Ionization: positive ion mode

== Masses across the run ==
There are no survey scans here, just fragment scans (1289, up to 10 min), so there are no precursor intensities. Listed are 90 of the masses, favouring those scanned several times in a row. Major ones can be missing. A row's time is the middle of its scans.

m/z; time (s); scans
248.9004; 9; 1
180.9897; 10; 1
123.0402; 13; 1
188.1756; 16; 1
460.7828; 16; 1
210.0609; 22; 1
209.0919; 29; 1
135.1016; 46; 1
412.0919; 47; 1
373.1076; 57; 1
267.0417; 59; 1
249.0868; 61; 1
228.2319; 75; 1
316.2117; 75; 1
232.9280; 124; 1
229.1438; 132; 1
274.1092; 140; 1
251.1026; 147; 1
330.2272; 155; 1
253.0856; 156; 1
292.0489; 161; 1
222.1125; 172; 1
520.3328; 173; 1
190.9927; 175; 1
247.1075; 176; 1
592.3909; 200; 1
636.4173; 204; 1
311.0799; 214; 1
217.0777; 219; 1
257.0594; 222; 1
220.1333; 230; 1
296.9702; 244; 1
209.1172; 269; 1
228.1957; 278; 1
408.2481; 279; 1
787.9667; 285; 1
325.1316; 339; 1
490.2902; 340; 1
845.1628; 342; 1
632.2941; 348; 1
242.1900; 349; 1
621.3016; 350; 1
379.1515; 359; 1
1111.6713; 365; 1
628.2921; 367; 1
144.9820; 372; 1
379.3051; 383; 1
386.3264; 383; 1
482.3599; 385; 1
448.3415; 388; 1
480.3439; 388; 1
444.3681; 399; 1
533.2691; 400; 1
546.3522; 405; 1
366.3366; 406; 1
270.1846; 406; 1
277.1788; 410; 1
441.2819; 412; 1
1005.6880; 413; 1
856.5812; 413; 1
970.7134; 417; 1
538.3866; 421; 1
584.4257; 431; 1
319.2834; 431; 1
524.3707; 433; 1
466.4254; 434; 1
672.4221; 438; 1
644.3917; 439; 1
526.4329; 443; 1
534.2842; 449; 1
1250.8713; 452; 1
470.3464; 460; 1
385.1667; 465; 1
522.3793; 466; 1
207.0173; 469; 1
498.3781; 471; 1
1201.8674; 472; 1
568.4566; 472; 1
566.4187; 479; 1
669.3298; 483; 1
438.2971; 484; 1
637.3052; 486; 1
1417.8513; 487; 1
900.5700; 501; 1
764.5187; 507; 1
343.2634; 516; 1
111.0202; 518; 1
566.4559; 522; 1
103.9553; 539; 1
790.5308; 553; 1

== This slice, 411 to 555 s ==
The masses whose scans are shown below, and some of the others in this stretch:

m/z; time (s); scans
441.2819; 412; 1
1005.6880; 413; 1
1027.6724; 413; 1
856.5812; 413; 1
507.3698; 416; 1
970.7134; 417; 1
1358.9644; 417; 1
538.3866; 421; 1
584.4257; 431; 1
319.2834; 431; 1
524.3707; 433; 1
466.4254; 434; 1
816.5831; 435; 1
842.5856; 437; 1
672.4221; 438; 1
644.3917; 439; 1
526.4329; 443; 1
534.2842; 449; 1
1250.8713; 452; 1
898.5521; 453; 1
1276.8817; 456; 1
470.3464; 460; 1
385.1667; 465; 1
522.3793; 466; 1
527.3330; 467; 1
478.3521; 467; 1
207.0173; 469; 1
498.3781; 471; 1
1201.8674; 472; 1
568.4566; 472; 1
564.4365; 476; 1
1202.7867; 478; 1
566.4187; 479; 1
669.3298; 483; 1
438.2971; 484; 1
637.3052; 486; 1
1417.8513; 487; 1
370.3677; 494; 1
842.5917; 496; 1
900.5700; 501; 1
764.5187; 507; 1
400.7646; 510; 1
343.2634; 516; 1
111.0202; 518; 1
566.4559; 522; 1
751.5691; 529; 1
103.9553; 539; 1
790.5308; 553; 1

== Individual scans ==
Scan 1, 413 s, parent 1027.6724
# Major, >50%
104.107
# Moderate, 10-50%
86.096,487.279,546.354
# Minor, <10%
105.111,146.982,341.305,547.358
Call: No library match. Formula: undetermined. By mass alone: 104.107 C5H14NO+, 86.096 C5H12N+.

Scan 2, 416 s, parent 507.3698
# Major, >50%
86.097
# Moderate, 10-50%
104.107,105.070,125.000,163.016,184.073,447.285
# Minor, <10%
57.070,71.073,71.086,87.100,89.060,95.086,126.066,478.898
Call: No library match. Formula: undetermined. By mass alone: 105.070 C8H9+, 104.107 C5H14NO+, 86.097 C5H12N+, 71.086 C5H11+.

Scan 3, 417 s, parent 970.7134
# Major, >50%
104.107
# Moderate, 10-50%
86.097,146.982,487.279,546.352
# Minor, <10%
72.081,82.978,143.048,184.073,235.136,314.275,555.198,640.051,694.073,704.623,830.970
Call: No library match. Formula: undetermined. By mass alone: 104.107 C5H14NO+, 86.097 C5H12N+.

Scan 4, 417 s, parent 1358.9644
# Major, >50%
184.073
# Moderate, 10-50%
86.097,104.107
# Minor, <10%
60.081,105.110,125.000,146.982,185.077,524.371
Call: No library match. Formula: undetermined. By mass alone: 104.107 C5H14NO+, 86.097 C5H12N+.

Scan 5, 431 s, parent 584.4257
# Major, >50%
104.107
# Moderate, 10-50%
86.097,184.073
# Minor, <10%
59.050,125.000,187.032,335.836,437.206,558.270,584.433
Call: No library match. Formula: undetermined. By mass alone: 104.107 C5H14NO+, 86.097 C5H12N+.

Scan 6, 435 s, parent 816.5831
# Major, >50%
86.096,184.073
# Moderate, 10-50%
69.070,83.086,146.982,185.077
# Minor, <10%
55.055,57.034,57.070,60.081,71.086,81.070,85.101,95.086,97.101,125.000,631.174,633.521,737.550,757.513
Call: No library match. Formula: undetermined. By mass alone: 97.101 C7H13+, 95.086 C7H11+, 86.096 C5H12N+, 83.086 C6H11+, 71.086 C5H11+, 69.070 C5H9+, 57.070 C4H9+.

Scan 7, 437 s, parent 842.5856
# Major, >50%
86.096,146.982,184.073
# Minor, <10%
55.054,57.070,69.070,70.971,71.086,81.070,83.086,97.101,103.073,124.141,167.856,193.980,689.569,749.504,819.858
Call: A weak lead: PC 38:4;O2, C46H84NO10P, [M+H]+.
Annotated peaks: 184.073 C5H15NO4P+; 86.096 C5H12N+; 69.070 C5H9+; 57.070 C4H9+

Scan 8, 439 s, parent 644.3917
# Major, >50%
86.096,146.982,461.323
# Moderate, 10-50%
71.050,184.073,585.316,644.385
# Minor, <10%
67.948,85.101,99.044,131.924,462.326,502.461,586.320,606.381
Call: The ion is C31H60NNaO9P+. Class: Glycerophospholipids.
Annotated peaks: 644.385 C31H60NNaO9P+ precursor; 585.316 C28H51NaO9P+; 461.323 C26H46NaO5+; 146.982 C2H5NaO4P+; 99.044 C5H7O2+; 86.096 C5H12N+; 85.101 C6H13+; 71.050 C4H7O+

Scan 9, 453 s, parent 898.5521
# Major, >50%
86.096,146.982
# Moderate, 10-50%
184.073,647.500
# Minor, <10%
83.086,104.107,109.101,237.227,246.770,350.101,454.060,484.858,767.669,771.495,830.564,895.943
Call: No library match. Formula: undetermined. By mass alone: 104.107 C5H14NO+, 86.096 C5H12N+.

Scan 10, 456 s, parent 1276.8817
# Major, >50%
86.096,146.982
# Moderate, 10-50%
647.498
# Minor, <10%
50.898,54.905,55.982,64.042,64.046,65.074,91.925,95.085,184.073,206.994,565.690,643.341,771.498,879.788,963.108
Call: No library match. Formula: undetermined. By mass alone: 95.085 C7H11+, 86.096 C5H12N+.

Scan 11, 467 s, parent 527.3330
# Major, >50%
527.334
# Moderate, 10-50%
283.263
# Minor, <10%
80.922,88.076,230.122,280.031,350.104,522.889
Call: Best ion formula, uncertain: C30H48NaO6+. This ion alone may not settle the call.

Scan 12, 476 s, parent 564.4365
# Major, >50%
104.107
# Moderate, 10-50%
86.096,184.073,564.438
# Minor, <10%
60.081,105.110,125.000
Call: C30H63NO6P+; most likely C30H62NO6P as [M+H]+. No structure assigned. Class: Glycerophospholipids.
Annotated peaks: 564.438 C30H63NO6P+ precursor; 184.073 C5H15NO4P+; 125.000 C2H6O4P+; 104.107 C5H14NO+; 86.096 C5H12N+; 60.081 C3H10N+

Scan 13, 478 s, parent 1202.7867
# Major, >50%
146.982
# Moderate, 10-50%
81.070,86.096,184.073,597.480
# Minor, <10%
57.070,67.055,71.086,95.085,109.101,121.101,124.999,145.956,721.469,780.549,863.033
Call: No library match. Formula: undetermined. By mass alone: 95.085 C7H11+, 86.096 C5H12N+, 81.070 C6H9+.

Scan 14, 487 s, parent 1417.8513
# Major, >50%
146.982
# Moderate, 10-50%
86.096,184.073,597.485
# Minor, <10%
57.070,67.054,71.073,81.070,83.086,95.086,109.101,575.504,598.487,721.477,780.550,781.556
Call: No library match. Formula: undetermined. By mass alone: 95.086 C7H11+, 86.096 C5H12N+, 81.070 C6H9+, 57.070 C4H9+.

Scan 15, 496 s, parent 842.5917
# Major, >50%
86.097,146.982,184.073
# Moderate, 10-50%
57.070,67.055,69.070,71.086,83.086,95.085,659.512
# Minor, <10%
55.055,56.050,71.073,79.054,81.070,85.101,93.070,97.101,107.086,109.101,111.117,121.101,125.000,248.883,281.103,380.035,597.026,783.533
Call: A weak lead: PC 38:4;O2, C46H84NO10P, [M+H]+.
Annotated peaks: 184.073 C5H15NO4P+; 125.000 C2H6O4P+; 111.117 C8H15+; 109.101 C8H13+; 95.085 C7H11+; 86.097 C5H12N+; 83.086 C6H11+; 81.070 C6H9+; 71.086 C5H11+; 69.070 C5H9+; 67.055 C5H7+; 57.070 C4H9+

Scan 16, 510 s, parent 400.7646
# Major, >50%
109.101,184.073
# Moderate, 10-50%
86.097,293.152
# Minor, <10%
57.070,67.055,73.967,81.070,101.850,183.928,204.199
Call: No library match. Formula: undetermined. By mass alone: 109.101 C8H13+, 86.097 C5H12N+, 81.070 C6H9+, 67.055 C5H7+, 57.070 C4H9+.

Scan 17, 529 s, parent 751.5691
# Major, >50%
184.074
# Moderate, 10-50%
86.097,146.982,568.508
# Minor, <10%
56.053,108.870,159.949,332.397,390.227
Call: Best ion formula, uncertain: C41H81N2NaO6P+. This scan alone may not settle the call.
Annotated peaks: 146.982 C2H5NaO4P+; 86.097 C5H12N+

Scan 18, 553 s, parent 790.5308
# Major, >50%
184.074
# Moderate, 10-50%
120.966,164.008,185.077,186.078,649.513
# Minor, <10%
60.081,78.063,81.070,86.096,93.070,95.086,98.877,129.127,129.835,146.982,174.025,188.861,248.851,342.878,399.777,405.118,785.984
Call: Best ion formula, uncertain: C43H78NNaO8P+.
Annotated peaks: 164.008 C2H8NNaO4P+; 146.982 C2H5NaO4P+; 95.086 C7H11+; 86.096 C5H12N+

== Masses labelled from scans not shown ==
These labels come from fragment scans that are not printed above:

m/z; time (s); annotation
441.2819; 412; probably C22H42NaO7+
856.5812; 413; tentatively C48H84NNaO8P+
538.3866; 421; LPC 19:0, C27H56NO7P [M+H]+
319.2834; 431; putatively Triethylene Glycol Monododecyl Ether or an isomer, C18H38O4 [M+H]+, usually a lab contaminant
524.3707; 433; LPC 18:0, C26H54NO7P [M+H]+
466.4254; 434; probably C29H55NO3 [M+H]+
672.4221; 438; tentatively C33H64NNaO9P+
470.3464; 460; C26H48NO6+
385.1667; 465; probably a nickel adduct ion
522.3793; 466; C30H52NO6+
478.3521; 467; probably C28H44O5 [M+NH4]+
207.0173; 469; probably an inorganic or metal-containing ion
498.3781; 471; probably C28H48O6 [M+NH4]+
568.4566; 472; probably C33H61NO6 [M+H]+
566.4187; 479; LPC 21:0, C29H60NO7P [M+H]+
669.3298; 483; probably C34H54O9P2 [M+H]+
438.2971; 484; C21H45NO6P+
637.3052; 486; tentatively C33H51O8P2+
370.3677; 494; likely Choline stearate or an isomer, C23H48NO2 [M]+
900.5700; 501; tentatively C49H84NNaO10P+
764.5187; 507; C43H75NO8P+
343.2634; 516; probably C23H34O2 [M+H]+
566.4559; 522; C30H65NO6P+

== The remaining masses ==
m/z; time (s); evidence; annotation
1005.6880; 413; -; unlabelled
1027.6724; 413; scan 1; unlabelled
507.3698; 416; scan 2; unlabelled
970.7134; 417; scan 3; unlabelled
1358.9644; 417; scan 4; unlabelled
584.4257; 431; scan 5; unlabelled
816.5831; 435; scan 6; unlabelled
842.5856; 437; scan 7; tentatively PC 38:4;O2, C46H84NO10P [M+H]+
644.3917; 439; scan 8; C31H60NNaO9P+
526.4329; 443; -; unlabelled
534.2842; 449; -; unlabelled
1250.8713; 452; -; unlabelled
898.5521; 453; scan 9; unlabelled
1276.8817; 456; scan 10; unlabelled
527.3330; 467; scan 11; tentatively C30H48NaO6+
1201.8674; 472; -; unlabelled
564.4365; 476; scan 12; probably C30H62NO6P [M+H]+
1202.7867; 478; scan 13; unlabelled
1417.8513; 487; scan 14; unlabelled
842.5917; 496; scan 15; tentatively PC 38:4;O2, C46H84NO10P [M+H]+
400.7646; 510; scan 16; unlabelled
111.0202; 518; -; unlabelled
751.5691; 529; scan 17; tentatively C41H81N2NaO6P+
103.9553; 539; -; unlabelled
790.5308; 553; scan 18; tentatively C43H78NNaO8P+